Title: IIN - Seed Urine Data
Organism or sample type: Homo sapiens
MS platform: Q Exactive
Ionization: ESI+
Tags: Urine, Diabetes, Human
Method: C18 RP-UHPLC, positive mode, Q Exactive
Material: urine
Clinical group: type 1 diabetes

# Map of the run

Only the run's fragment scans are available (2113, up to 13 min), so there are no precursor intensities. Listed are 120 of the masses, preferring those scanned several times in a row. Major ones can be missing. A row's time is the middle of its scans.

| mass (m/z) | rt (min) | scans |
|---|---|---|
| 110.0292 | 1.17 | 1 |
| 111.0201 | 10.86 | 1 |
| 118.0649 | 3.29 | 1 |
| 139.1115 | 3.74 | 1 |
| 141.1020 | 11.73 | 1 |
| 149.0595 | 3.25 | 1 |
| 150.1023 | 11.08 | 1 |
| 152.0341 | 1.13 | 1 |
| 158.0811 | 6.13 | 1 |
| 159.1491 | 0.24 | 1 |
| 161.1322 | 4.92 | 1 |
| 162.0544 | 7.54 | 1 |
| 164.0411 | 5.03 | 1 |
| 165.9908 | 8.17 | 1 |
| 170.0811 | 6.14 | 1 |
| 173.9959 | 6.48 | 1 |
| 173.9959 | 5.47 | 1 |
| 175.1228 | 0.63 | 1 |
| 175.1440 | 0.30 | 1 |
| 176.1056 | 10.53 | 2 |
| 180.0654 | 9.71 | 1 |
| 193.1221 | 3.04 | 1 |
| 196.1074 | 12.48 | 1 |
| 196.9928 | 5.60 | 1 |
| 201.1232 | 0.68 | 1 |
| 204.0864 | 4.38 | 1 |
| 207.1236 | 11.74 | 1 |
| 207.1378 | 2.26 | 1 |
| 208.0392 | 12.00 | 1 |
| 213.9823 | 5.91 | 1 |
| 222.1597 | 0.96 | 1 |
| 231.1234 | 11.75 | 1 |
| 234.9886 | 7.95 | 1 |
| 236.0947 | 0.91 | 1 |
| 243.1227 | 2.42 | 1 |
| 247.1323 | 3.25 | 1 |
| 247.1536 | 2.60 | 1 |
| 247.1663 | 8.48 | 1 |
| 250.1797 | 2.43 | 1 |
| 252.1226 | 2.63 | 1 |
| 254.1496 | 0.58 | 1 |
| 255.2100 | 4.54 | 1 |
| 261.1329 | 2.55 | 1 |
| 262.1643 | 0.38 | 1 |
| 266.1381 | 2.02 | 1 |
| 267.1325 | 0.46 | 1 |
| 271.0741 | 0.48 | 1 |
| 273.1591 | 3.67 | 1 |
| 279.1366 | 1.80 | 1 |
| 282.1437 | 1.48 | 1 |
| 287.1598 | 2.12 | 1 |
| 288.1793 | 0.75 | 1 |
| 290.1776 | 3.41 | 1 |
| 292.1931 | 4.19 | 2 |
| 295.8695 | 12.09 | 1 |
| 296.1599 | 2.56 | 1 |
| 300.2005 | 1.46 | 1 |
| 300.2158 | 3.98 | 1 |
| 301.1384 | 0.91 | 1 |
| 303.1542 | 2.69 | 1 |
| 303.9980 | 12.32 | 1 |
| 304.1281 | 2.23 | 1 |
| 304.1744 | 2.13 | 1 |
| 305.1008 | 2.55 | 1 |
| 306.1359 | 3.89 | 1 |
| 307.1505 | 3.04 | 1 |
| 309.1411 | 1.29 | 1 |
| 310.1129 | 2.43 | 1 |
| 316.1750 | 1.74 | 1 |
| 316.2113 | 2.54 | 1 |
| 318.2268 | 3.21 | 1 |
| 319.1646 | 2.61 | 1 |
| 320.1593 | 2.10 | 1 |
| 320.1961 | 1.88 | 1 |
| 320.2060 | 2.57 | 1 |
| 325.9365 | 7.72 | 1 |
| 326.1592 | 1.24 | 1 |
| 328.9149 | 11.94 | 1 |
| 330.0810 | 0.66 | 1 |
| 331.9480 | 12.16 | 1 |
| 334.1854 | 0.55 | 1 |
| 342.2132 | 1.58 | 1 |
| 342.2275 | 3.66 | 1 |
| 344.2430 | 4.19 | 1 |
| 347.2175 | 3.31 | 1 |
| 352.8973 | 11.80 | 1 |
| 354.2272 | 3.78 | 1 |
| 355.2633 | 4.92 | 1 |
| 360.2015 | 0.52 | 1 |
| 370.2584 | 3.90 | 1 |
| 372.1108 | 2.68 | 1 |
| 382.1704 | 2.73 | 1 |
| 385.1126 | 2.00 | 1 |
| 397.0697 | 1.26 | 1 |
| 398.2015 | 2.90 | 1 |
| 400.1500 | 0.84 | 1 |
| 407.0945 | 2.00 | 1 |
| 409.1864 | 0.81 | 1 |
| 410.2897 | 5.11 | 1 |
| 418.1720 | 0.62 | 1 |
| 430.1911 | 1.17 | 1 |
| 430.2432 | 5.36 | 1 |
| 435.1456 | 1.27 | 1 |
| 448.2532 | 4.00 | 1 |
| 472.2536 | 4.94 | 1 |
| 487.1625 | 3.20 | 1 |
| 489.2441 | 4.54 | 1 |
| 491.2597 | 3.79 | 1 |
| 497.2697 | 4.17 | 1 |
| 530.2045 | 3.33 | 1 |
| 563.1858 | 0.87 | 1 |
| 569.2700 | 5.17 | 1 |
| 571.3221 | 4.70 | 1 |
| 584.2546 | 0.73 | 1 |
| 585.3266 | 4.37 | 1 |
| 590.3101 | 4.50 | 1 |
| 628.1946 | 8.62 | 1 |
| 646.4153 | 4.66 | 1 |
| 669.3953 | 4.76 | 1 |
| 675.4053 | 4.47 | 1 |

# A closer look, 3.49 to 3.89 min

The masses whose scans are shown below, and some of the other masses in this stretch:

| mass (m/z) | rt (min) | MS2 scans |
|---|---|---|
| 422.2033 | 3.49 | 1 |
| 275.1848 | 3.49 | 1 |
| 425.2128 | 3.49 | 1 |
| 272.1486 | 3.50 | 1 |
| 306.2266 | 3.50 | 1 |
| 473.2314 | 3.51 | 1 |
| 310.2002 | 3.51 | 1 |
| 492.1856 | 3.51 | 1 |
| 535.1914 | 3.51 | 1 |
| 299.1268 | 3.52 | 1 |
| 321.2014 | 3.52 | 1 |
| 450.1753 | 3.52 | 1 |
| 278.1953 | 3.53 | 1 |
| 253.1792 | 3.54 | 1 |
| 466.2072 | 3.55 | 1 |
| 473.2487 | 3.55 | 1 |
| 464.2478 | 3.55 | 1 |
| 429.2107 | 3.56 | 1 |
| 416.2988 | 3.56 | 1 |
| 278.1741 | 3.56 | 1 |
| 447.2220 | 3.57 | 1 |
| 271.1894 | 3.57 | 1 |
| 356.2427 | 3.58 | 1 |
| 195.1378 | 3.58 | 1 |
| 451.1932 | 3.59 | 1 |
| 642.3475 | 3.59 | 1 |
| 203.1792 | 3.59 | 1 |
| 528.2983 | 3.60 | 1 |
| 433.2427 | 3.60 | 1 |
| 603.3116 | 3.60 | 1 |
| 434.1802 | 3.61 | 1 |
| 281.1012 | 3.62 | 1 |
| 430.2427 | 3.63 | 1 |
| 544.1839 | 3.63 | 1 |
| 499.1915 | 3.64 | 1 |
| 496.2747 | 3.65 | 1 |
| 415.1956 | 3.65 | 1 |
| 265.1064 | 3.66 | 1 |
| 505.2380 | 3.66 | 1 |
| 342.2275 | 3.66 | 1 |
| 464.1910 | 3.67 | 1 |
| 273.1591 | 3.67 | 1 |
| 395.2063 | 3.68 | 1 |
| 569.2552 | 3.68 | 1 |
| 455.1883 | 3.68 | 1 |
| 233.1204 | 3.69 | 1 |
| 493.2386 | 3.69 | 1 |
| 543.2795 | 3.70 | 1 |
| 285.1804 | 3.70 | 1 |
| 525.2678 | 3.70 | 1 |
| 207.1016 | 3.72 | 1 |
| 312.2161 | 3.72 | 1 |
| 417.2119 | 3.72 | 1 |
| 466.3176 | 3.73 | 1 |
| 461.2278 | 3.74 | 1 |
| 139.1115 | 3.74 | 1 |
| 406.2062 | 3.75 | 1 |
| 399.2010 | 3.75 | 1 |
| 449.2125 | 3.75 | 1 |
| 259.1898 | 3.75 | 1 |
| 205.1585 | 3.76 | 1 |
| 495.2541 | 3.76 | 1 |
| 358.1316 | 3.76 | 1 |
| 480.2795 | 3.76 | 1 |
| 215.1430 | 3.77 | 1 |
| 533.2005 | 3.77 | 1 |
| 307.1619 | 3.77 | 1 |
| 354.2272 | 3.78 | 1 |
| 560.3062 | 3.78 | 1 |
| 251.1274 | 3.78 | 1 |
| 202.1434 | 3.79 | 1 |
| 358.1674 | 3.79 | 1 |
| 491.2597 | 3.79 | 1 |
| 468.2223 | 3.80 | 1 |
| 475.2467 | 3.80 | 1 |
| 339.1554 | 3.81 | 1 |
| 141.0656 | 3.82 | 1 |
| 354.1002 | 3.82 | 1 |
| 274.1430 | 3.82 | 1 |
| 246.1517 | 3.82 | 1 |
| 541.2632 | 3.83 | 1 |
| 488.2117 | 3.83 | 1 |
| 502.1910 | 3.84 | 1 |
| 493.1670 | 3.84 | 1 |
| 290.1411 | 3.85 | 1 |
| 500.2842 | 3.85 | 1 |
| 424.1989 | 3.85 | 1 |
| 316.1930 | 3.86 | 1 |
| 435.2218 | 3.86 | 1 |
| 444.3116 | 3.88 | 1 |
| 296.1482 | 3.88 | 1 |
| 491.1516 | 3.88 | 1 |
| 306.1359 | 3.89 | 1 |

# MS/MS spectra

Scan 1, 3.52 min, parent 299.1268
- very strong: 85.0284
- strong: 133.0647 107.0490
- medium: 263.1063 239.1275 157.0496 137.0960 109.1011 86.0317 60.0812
Enterolactone, O=C1OCC(Cc2cccc(O)c2)C1Cc1cccc(O)c1 or a close isomer (C18H18O4, [M+H]+). Confidence 0.96.
Candidates for C18H18O4 [M+H]+, with the chance of each: Enterolactone, O=C1OCC(Cc2cccc(O)c2)C1Cc1cccc(O)c1, p=0.47 | 4,5-bis[(3-hydroxyphenyl)methyl]oxolan-3-one, O=C1COC(Cc2cccc(O)c2)C1Cc1cccc(O)c1, p=0.06 | something else, p=0.47
Assigned peaks: 263.1063 C18H15O2+ (loss of 2 H2O) | 157.0496 C7H9O4+ | 137.0960 C9H13O+ | 133.0647 C9H9O+ | 109.1011 C8H13+ | 107.0490 C7H7O+ | 85.0284 C4H5O2+

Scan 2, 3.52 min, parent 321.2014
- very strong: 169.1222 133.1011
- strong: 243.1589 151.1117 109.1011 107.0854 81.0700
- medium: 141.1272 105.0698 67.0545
Ranked ion formulas (unconfirmed): C14H29N2O6+ 0.58. If right, neutral C14H28N2O6, [M+H]+. If C14H29N2O6+: fragment formulas: 243.1589 C13H23O4+, 169.1222 C10H17O2+, 151.1117 C10H15O+, 141.1272 C9H17O+, 133.1011 C10H13+, 109.1011 C8H13+, 107.0854 C8H11+, 105.0698 C8H9+, 81.0700 C6H9+, 67.0545 C5H7+. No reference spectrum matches.

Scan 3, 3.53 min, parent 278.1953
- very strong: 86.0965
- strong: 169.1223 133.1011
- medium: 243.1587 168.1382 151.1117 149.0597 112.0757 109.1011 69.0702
Ranked ion formulas (unconfirmed): C13H28NO5+ 0.62. If C13H28NO5+: assigned ions: 243.1587 C13H23O4+, 169.1223 C10H17O2+, 168.1382 C10H18NO+, 151.1117 C10H15O+, 149.0597 C9H9O2+, 133.1011 C10H13+, 109.1011 C8H13+, 69.0702 C5H9+. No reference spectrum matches.

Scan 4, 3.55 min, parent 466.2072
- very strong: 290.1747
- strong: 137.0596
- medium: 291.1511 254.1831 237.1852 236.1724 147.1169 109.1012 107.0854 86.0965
Ion C23H32NO9+, likely [M+H]+ of C23H31NO9; structure open. Confidence 0.92.
Assigned peaks: 290.1747 C17H24NO3+ | 237.1852 C15H25O2+ | 147.1169 C11H15+ | 137.0596 C8H9O2+ | 109.1012 C8H13+ | 107.0854 C8H11+ | 86.0965 C5H12N+

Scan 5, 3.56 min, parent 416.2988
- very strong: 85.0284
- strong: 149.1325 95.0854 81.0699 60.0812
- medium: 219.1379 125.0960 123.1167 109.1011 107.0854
CAR 15:1;O2, C22H41NO6, [M+H]+; acylcarnitine by its class-specific fragments.
Assigned peaks: 219.1379 C14H19O2+ | 149.1325 C11H17+ | 125.0960 C8H13O+ | 123.1167 C9H15+ | 109.1011 C8H13+ | 107.0854 C8H11+ | 95.0854 C7H11+ | 85.0284 C4H5O2+ | 81.0699 C6H9+ | 60.0812 C3H10N+

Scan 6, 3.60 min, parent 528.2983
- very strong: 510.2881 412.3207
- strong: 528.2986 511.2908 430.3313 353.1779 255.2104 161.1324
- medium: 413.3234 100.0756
Ion C27H46NO7S+, likely [M+H]+ of C27H45NO7S; structure open. Confidence 0.95.
Assigned peaks: 528.2986 precursor | 510.2881 C27H44NO6S+ (loss of H2O) | 430.3313 C27H44NO3+ (loss of H2O4S) | 353.1779 C19H29O4S+ | 255.2104 C19H27+ | 161.1324 C12H17+ | 100.0756 C5H10NO+

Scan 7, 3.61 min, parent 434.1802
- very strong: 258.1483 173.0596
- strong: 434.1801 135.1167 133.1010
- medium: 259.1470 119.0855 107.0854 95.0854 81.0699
Ion C22H28NO8+, likely [M+H]+ of C22H27NO8; structure open. Confidence 0.84.
Candidates for C22H27NO8 [M+H]+, with the chance of each: O=C(O)C1OC(Oc2ccc(C=CC=CC(=O)N3CCCCC3)cc2)C(O)C(O)C1O (in silico), p=0.18 | something else, p=0.82
Assigned peaks: 434.1801 precursor | 259.1470 C20H19+ | 258.1483 C16H20NO2+ | 173.0596 C11H9O2+ | 135.1167 C10H15+ | 133.1010 C10H13+ | 119.0855 C9H11+ | 107.0854 C8H11+ | 95.0854 C7H11+ | 81.0699 C6H9+

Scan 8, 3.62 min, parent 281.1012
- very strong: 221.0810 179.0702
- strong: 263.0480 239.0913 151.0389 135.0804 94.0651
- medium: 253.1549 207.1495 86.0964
Neutral losses: C2H2O to 239.0913, C2H4O2 to 221.0810. Small ions: 135.0804 C9H11O+, 94.0651 C6H8N+, 86.0964 C5H12N+. Formula: undetermined. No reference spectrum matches.

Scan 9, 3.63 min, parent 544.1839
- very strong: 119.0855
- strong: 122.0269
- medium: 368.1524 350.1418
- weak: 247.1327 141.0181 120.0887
Neutral losses: C6H8O6 to 368.1524. Ranked ion formulas (unconfirmed): C24H34NO11S+ 0.63. If C24H34NO11S+: fragments: 368.1524 C18H26NO5S+, 350.1418 C18H24NO4S+, 119.0855 C9H11+. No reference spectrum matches.

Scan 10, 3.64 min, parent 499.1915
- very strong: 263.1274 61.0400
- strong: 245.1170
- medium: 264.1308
Ranked ion formulas (unconfirmed): C22H31N2O11+ 0.55. If C22H31N2O11+: assigned product ions: 263.1274 C15H19O4+, 245.1170 C15H17O3+. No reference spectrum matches.

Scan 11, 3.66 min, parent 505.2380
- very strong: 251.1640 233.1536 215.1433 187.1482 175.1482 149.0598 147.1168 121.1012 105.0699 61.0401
Ranked ion formulas (unconfirmed): C22H37N2O11+ 0.66; C34H33O4+ 0.16. If C22H37N2O11+: fragments: 251.1640 C15H23O3+, 233.1536 C15H21O2+, 215.1433 C15H19O+, 187.1482 C14H19+, 175.1482 C13H19+, 149.0598 C9H9O2+, 147.1168 C11H15+, 121.1012 C9H13+, 105.0699 C8H9+. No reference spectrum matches.

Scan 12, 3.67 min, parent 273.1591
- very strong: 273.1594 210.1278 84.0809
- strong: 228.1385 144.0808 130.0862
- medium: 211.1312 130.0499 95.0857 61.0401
Ion C16H21N2O2+, likely [M+H]+ of C16H20N2O2; structure open. Confidence 0.92.
Assigned peaks: 273.1594 precursor | 228.1385 C15H18NO+ (loss of CH3NO) | 210.1278 C15H16N+ (loss of CH5NO2) | 144.0808 C10H10N+ | 130.0862 C6H12NO2+ | 95.0857 C7H11+ | 84.0809 C5H10N+

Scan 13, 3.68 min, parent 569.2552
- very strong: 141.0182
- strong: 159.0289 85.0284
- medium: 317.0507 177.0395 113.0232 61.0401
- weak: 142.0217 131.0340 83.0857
Small ions: 159.0289 C6H7O5+, 141.0182 C6H5O4+, 85.0284 C4H5O2+. Formula: undetermined. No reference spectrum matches.

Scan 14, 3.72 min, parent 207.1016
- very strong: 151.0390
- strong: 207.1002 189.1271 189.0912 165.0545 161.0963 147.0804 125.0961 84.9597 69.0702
Ion formula C12H15O3+; adduct and structure open. A better scan would help confirm this. Confidence 0.96.
Assigned peaks: 207.1002 precursor | 189.0912 C12H13O2+ (loss of H2O) | 165.0545 C9H9O3+ (loss of C3H6) | 161.0963 C11H13O+ (loss of CH2O2) | 151.0390 C8H7O3+ (loss of C4H8) | 147.0804 C10H11O+ (loss of C2H4O2) | 125.0961 C8H13O+ (loss of C4H2O2) | 69.0702 C5H9+

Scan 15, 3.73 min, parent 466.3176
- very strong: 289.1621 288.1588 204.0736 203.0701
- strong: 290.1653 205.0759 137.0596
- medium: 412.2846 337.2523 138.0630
Tentative composition C26H44NO6+. A better scan would help confirm this.

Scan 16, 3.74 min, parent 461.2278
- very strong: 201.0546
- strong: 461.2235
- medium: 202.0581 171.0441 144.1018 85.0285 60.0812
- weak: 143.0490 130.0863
Ranked ion formulas (unconfirmed): C24H33N2O7+ 0.56. If C24H33N2O7+: assigned ions: 201.0546 C12H9O3+, 171.0441 C11H7O2+, 144.1018 C7H14NO2+, 85.0285 C4H5O2+, 60.0812 C3H10N+. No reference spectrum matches.

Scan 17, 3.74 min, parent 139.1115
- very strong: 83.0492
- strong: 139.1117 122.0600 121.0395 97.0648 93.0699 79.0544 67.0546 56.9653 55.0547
Ion C9H15O+, likely [M+H]+ of C9H14O; structure open. Confidence 0.80.
Candidates for C9H14O [M+H]+, with the chance of each: 2,4-Nonadienal, CCCCC=CC=CC=O, p=0.42 | 2-pentylfuran, CCCCCc1ccco1, p=0.09 | something else, p=0.49
Assigned peaks: 139.1117 precursor | 97.0648 C6H9O+ (loss of C3H6) | 93.0699 C7H9+ (loss of C2H6O) | 83.0492 C5H7O+ (loss of C4H8) | 79.0544 C6H7+ (loss of C3H8O) | 67.0546 C5H7+ (loss of C4H8O) | 55.0547 C4H7+ (loss of C5H8O)

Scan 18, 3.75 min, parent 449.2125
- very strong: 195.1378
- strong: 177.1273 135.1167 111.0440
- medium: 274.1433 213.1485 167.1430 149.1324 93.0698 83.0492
Ranked ion formulas (unconfirmed): C19H33N2O10+ 0.78. If C19H33N2O10+: fragment formulas: 274.1433 C16H20NO3+, 213.1485 C12H21O3+, 195.1378 C12H19O2+, 177.1273 C12H17O+, 167.1430 C11H19O+, 149.1324 C11H17+, 135.1167 C10H15+, 111.0440 C6H7O2+, 93.0698 C7H9+, 83.0492 C5H7O+. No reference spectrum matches.

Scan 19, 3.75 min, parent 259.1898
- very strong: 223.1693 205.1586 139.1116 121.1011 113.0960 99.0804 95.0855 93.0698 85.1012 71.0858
A weak lead: FA 14:1;O2, C14H26O4, [M+H]+. Confidence 0.51.
Assigned peaks: 223.1693 C14H23O2+ (loss of 2 H2O) | 205.1586 C14H21O+ (loss of 3 H2O) | 139.1116 C9H15O+ | 121.1011 C9H13+ | 113.0960 C7H13O+ | 99.0804 C6H11O+ | 95.0855 C7H11+ | 93.0698 C7H9+ | 85.1012 C6H13+ | 71.0858 C5H11+

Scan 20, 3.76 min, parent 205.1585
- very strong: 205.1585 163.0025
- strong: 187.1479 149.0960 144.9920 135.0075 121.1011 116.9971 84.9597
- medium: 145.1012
Ion formula C14H21O+; adduct and structure open.

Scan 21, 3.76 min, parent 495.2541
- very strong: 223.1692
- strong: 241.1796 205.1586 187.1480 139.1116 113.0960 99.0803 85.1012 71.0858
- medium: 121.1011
Small ions: 139.1116 C9H15O+, 121.1011 C9H13+, 113.0960 C7H13O+, 99.0803 C6H11O+, 85.1012 C6H13+, 71.0858 C5H11+. Formula: undetermined. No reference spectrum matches.

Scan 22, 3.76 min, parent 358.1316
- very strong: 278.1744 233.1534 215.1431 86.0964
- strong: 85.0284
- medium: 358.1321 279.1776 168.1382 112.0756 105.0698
[M+H]+ of C16H23NO6S; a weak lead is Desmethyltetrahydropiperine sulfate, O=C(CCCCc1ccc(O)c(OS(=O)(=O)O)c1)N1CCCCC1 or something close to it. Confidence 0.50.
Candidates for C16H23NO6S [M+H]+, with the chance of each: Desmethyltetrahydropiperine sulfate, O=C(CCCCc1ccc(O)c(OS(=O)(=O)O)c1)N1CCCCC1, p=0.42 | O=C(CCCCc1ccc(OS(=O)(=O)O)c(O)c1)N1CCCCC1 (in silico), p=0.04 | something else, p=0.54
Assigned peaks: 358.1321 precursor | 278.1744 C16H24NO3+ (loss of SO3) | 233.1534 C15H21O2+ | 215.1431 C15H19O+ | 168.1382 C10H18NO+ | 112.0756 C6H10NO+ | 105.0698 C8H9+ | 86.0964 C5H12N+ | 85.0284 C4H5O2+

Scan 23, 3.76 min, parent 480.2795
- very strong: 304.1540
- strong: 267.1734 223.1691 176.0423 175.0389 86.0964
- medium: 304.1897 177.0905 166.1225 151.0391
Small ions: 166.1225 C10H16NO+, 86.0964 C5H12N+. Possible markers: 86.0964 (leucine or isoleucine immonium). Formula: undetermined. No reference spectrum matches.

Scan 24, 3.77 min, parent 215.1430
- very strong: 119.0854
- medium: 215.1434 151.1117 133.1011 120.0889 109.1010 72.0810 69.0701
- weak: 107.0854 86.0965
Ion formula C15H19O+; adduct and structure open. Confidence 1.00.
Assigned peaks: 215.1434 precursor | 151.1117 C10H15O+ (loss of C5H4) | 133.1011 C10H13+ (loss of C5H6O) | 119.0854 C9H11+ (loss of C6H8O) | 109.1010 C8H13+ | 69.0701 C5H9+

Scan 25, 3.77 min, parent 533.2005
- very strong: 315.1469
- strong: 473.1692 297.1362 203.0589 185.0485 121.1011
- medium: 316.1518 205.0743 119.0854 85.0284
Small ions: 121.1011 C9H13+, 119.0854 C9H11+, 85.0284 C4H5O2+. Formula: undetermined. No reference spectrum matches.

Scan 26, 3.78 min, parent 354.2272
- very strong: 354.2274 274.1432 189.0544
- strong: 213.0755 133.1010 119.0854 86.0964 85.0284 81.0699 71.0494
Ion C19H32NO5+, likely [M+H]+ of C19H31NO5; structure open. Confidence 0.79.
Candidates for C19H31NO5 [M+H]+, with the chance of each: CCC=CCC1C(=O)CCC1CC(=O)OC(CC(=O)[O-])C[N+](C)(C)C (in silico), p=0.19 | something else, p=0.81
Assigned peaks: 354.2274 precursor | 274.1432 C16H20NO3+ | 213.0755 C10H13O5+ | 189.0544 C11H9O3+ | 133.1010 C10H13+ | 119.0854 C9H11+ | 86.0964 C5H12N+ | 85.0284 C4H5O2+ | 81.0699 C6H9+ | 71.0494 C4H7O+

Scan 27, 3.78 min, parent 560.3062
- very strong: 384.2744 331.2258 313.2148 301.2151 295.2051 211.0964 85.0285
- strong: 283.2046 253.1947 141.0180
Ion formula C27H46NO11+; adduct and structure open. Confidence 0.92.
Assigned peaks: 384.2744 C21H38NO5+ | 331.2258 C21H31O3+ | 301.2151 C20H29O2+ | 295.2051 C21H27O+ | 283.2046 C20H27O+ | 253.1947 C19H25+ | 211.0964 C11H15O4+ | 141.0180 C6H5O4+ | 85.0285 C4H5O2+

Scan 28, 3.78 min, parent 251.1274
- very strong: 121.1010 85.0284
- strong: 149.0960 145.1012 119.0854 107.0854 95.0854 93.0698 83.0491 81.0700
Ion formula C14H19O4+; adduct and structure open. A better scan would help confirm this. Confidence 0.97.
Assigned peaks: 149.0960 C10H13O+ | 145.1012 C11H13+ | 121.1010 C9H13+ | 119.0854 C9H11+ | 107.0854 C8H11+ | 95.0854 C7H11+ | 93.0698 C7H9+ | 85.0284 C4H5O2+ | 83.0491 C5H7O+ | 81.0700 C6H9+

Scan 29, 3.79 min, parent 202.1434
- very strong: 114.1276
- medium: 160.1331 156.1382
[M+H]+ of C10H19NO3, probably N-Acetylaminooctanoic acid, CCCCCCC(NC(C)=O)C(=O)O. Confidence 0.73.
Candidates for C10H19NO3 [M+H]+, with the chance of each: N-Acetylaminooctanoic acid, CCCCCCC(NC(C)=O)C(=O)O, p=0.73 | something else, p=0.27
Assigned peaks: 160.1331 C8H18NO2+ (loss of C2H2O) | 156.1382 C9H18NO+ (loss of CH2O2) | 114.1276 C7H16N+ (loss of C3H4O3)

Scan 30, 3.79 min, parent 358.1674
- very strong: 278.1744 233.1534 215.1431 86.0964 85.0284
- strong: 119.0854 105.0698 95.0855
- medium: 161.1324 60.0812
Ranked ion formulas (unconfirmed): C17H28NO5S+ 0.80. If C17H28NO5S+: fragments: 278.1744 C16H24NO3+, 233.1534 C15H21O2+, 215.1431 C15H19O+, 161.1324 C12H17+, 119.0854 C9H11+, 105.0698 C8H9+, 95.0855 C7H11+, 86.0964 C5H12N+, 85.0284 C4H5O2+, 60.0812 C3H10N+. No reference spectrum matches.

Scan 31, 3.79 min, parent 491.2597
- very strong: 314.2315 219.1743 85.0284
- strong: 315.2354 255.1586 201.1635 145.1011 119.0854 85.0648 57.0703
Ranked ion formulas (unconfirmed): C22H39N2O10+ 0.65; C23H43N2O5S2+ 0.09. If C22H39N2O10+: peaks explained: 314.2315 C17H32NO4+, 255.1586 C14H23O4+, 219.1743 C15H23O+, 201.1635 C15H21+, 145.1011 C11H13+, 119.0854 C9H11+, 85.0648 C5H9O+, 85.0284 C4H5O2+, 57.0703 C4H9+. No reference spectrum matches.

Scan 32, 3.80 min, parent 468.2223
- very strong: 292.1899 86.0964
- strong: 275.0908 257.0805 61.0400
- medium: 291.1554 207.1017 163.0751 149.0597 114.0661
Ion C23H34NO9+, likely [M+H]+ of C23H33NO9; structure open. Confidence 0.83.
Candidates for C23H33NO9 [M+H]+, with the chance of each: COc1cc(CCCCC(=O)N2CCCCC2)ccc1OC1OC(C(=O)O)C(O)C(O)C1O (in silico), p=0.18 | something else, p=0.82
Assigned peaks: 292.1899 C17H26NO3+ | 275.0908 C15H15O5+ | 257.0805 C15H13O4+ | 207.1017 C12H15O3+ | 163.0751 C10H11O2+ | 149.0597 C9H9O2+ | 86.0964 C5H12N+

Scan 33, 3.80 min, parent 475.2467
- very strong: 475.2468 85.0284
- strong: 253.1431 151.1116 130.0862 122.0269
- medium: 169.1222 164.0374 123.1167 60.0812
Ion C22H39N2O7S+, likely [M+H]+ of C22H38N2O7S; structure open. Confidence 0.79.
Candidates for C22H38N2O7S [M+H]+, with the chance of each: CCCCCC=CC(CC(=O)OC(CC(=O)[O-])C[N+](C)(C)C)SCC(NC(C)=O)C(=O)O (in silico), p=0.15 | something else, p=0.85
Assigned peaks: 475.2468 precursor | 253.1431 C14H21O4+ | 169.1222 C10H17O2+ | 164.0374 C5H10NO3S+ | 151.1116 C10H15O+ | 130.0862 C6H12NO2+ | 123.1167 C9H15+ | 122.0269 C3H8NO2S+ | 85.0284 C4H5O2+ | 60.0812 C3H10N+

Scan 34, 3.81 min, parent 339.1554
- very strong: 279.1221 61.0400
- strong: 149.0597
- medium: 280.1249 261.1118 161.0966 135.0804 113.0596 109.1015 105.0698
Tentative composition C16H23N2O6+. This spectrum alone may not be enough to confirm it. Confidence 0.58.
Assigned peaks: 279.1221 C15H19O5+ (loss of CH4N2O) | 261.1118 C15H17O4+ (loss of CH6N2O2) | 161.0966 C11H13O+ | 149.0597 C9H9O2+ | 135.0804 C9H11O+ | 113.0596 C6H9O2+ | 109.1015 C8H13+ | 105.0698 C8H9+

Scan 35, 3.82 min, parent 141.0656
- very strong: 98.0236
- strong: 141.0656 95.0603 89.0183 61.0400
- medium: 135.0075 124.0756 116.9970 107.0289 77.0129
Ion C6H9N2O2+, likely [M+H]+ of C6H8N2O2; structure open. Confidence 0.73.
Assigned peaks: 141.0656 precursor | 98.0236 C4H4NO2+ (loss of C2H5N) | 95.0603 C5H7N2+ (loss of CH2O2) | 77.0129 C4HN2+

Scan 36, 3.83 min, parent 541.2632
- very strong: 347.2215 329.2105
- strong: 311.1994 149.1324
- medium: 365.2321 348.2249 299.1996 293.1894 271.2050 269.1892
[M+H]+ of C27H40O11; a weak lead is CC12CCC(OC3OC(C(=O)O)C(O)C(O)C3O)CC1CCC1C2C(=O)CC2(C)C1CCC2(O)C(=O)CO or something close to it. Confidence 0.52.
Candidates for C27H40O11 [M+H]+, with the chance of each: CC12CCC(OC3OC(C(=O)O)C(O)C(O)C3O)CC1CCC1C2C(=O)CC2(C)C1CCC2(O)C(=O)CO, p=0.33 | CC12CCC(O)CC1CCC1C2C(=O)CC2(C)C1CCC2(O)C(=O)COC1OC(C(=O)O)C(O)C(O)C1O, p=0.23 | something else, p=0.44
Assigned peaks: 365.2321 C21H33O5+ | 347.2215 C21H31O4+ | 329.2105 C21H29O3+ | 311.1994 C21H27O2+ | 299.1996 C20H27O2+ | 293.1894 C21H25O+ | 271.2050 C19H27O+ | 269.1892 C19H25O+ | 149.1324 C11H17+

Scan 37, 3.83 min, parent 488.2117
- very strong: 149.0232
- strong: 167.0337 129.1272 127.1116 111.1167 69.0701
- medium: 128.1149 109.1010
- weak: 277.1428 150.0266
Ion C22H34NO11+, likely [M+NH4]+ of C22H30O11; structure open. Confidence 0.98.
Assigned peaks: 167.0337 C8H7O4+ | 149.0232 C8H5O3+ | 129.1272 C8H17O+ | 127.1116 C8H15O+ | 111.1167 C8H15+ | 109.1010 C8H13+ | 69.0701 C5H9+

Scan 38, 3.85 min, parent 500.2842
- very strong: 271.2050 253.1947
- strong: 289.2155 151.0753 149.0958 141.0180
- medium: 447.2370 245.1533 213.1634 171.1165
[M+NH4]+ of C25H38O9; a weak lead is 11-beta-hydroxyandrosterone-3-glucuronide, CC12CC(O)C3C(CCC4CC(OC5OC(C(=O)O)C(O)C(O)C5O)CCC43C)C1CCC2=O or something close to it. Confidence 0.51.
Candidates for C25H38O9 [M+NH4]+, with the chance of each: 11-beta-hydroxyandrosterone-3-glucuronide, CC12CC(O)C3C(CCC4CC(OC5OC(C(=O)O)C(O)C(O)C5O)CCC43C)C1CCC2=O, p=0.41 | CC12CCC3C(CCC4CC(OC5OC(C(=O)O)C(O)C(O)C5O)CC(O)C43C)C1CCC2=O, p=0.07 | something else, p=0.52
Assigned peaks: 447.2370 C25H35O7+ (loss of 2 H2O + NH3) | 289.2155 C19H29O2+ | 271.2050 C19H27O+ | 253.1947 C19H25+ | 245.1533 C16H21O2+ | 213.1634 C16H21+ | 171.1165 C13H15+ | 151.0753 C9H11O2+ | 149.0958 C10H13O+ | 141.0180 C6H5O4+

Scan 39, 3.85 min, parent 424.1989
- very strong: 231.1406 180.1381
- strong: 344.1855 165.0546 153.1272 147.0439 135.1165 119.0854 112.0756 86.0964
Small ions: 153.1272 C10H17O+, 135.1165 C10H15+, 119.0854 C9H11+, 112.0756 C6H10NO+, 86.0964 C5H12N+. Possible markers: 86.0964 (leucine or isoleucine immonium). Formula: undetermined. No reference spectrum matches.

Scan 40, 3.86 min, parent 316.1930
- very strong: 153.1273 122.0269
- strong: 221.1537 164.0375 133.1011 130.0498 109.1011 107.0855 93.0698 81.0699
Tentative composition C16H30NO3S+. A better scan would help confirm this. Confidence 0.75.
Assigned peaks: 221.1537 C14H21O2+ | 164.0375 C5H10NO3S+ | 153.1273 C10H17O+ | 133.1011 C10H13+ | 130.0498 C5H8NO3+ | 122.0269 C3H8NO2S+ | 109.1011 C8H13+ | 107.0855 C8H11+ | 93.0698 C7H9+ | 81.0699 C6H9+

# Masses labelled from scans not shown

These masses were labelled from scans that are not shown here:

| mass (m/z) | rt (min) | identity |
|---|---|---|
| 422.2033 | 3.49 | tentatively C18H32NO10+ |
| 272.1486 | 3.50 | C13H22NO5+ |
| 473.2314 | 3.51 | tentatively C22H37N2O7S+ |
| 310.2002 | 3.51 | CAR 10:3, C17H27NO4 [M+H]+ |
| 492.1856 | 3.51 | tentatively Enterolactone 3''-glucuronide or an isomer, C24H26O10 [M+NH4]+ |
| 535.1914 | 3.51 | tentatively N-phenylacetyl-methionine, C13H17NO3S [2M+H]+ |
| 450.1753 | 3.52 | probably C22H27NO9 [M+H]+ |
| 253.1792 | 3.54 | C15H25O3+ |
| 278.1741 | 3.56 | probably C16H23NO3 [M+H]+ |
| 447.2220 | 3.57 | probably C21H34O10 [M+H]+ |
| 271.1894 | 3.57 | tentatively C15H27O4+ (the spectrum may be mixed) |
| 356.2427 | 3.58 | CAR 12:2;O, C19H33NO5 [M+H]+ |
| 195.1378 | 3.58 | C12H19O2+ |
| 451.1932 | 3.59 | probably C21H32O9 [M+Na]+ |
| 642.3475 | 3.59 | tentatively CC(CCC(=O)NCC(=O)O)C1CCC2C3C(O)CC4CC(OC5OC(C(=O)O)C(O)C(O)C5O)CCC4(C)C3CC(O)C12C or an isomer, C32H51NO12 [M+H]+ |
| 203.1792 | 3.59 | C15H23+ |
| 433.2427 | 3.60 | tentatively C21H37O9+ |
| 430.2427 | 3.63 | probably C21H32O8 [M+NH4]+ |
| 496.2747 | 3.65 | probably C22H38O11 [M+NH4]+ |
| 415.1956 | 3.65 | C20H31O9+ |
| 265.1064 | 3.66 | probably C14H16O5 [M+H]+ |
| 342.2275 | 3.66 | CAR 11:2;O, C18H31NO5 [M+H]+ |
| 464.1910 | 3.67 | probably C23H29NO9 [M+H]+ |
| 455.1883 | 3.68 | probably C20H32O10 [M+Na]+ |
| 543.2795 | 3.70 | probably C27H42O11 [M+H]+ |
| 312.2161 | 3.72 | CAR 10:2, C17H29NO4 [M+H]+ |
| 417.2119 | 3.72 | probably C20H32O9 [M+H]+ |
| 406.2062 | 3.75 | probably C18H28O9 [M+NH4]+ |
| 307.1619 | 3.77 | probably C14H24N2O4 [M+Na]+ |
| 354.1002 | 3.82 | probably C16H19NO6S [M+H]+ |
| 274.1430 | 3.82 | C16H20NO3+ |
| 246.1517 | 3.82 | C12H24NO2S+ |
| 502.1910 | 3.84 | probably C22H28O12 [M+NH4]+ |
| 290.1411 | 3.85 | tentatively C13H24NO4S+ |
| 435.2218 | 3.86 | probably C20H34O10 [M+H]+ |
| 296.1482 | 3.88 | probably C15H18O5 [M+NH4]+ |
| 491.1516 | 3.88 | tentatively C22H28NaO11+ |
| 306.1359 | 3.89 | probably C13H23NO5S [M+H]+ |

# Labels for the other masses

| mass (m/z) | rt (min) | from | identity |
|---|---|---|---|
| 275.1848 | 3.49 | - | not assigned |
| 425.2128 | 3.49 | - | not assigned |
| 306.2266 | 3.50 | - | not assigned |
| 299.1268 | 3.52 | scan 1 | Enterolactone or an isomer, C18H18O4 [M+H]+ |
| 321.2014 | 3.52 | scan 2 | not assigned |
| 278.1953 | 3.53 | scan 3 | not assigned |
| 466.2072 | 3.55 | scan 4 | probably C23H31NO9 [M+H]+ |
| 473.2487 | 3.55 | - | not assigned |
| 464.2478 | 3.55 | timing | probably [M+NH4]+ of the molecule that gives 447.2220 (C21H34O10) |
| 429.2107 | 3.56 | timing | probably [M+H-H2O]+ of the molecule that gives 447.2220 (C21H34O10) |
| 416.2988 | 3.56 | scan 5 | CAR 15:1;O2, C22H41NO6 [M+H]+ |
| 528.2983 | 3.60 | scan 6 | probably C27H45NO7S [M+H]+ |
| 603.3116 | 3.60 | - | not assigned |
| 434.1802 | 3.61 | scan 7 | probably C22H27NO8 [M+H]+ |
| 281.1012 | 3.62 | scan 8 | not assigned |
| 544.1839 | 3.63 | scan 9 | not assigned |
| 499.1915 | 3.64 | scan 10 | not assigned |
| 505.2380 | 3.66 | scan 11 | not assigned |
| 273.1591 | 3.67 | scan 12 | probably C16H20N2O2 [M+H]+ |
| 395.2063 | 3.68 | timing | probably [M+H-H2O]+ of the molecule that gives 430.2427 (C21H32O8) |
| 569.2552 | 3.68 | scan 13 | not assigned |
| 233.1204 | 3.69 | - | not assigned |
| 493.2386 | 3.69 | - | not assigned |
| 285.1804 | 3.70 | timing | probably [M+H]+ of the molecule that gives 307.1619 (C14H24N2O4) |
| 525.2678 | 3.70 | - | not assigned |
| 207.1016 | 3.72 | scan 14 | probably C12H15O3+ |
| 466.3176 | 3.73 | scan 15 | tentatively C26H44NO6+ |
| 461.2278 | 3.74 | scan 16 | not assigned |
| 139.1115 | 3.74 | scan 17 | probably C9H14O [M+H]+ |
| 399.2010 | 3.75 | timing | probably [M+H-H2O]+ of the molecule that gives 417.2119 (C20H32O9) |
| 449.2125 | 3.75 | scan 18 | not assigned |
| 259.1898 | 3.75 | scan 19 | tentatively FA 14:1;O2, C14H26O4 [M+H]+ |
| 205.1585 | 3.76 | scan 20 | probably C14H21O+ |
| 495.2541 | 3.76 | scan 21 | not assigned |
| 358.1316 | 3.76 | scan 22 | tentatively Desmethyltetrahydropiperine sulfate or an isomer, C16H23NO6S [M+H]+ |
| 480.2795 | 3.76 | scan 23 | not assigned |
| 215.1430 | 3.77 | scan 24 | C15H19O+ |
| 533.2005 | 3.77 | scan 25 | not assigned |
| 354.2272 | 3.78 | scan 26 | probably C19H31NO5 [M+H]+ |
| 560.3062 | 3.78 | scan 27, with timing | probably [M+NH4]+ of the molecule that gives 543.2795 (C27H42O11) |
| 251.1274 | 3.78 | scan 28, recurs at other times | probably C14H19O4+ (perhaps background, or a peak's tail) |
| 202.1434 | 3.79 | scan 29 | likely N-Acetylaminooctanoic acid, C10H19NO3 [M+H]+ |
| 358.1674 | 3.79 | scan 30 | not assigned |
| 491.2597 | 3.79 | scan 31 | not assigned |
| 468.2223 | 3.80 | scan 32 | probably C23H33NO9 [M+H]+ |
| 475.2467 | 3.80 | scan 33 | probably C22H38N2O7S [M+H]+ |
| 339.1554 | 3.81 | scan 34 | tentatively C16H23N2O6+ |
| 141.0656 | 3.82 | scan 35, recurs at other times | probably C6H8N2O2 [M+H]+ (perhaps background, or a peak's tail) |
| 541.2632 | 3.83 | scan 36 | tentatively CC12CCC(OC3OC(C(=O)O)C(O)C(O)C3O)CC1CCC1C2C(=O)CC2(C)C1CCC2(O)C(=O)CO or an isomer, C27H40O11 [M+H]+ |
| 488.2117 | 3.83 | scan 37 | probably C22H30O11 [M+NH4]+ |
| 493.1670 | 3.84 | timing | probably [M+Na]+ of the molecule that gives 488.2117 (C22H30O11) |
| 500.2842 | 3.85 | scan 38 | tentatively 11-beta-hydroxyandrosterone-3-glucuronide or an isomer, C25H38O9 [M+NH4]+ |
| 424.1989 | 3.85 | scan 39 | not assigned |
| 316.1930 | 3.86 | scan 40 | tentatively C16H30NO3S+ |
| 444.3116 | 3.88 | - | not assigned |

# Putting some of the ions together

- At 3.57 min, 3 masses probably come from one molecule, C21H34O10: 447.2220 [M+H]+, 464.2478 [M+NH4]+ and 429.2107 [M+H-H2O]+.
- At 3.63 min, 2 masses probably come from one molecule, C21H32O8: 430.2427 [M+NH4]+ and 395.2063 [M+H-H2O]+.
- At 3.70 min, 2 masses probably come from one molecule, C27H42O11: 543.2795 [M+H]+ and 560.3062 [M+NH4]+.
- At 3.72 min, 2 masses probably come from one molecule, C20H32O9: 417.2119 [M+H]+ and 399.2010 [M+H-H2O]+.
- At 3.77 min, 2 masses probably come from one molecule, C14H24N2O4: 307.1619 [M+Na]+ and 285.1804 [M+H]+.
- At 3.83 min, 2 masses probably come from one molecule, C22H30O11: 488.2117 [M+NH4]+ and 493.1670 [M+Na]+.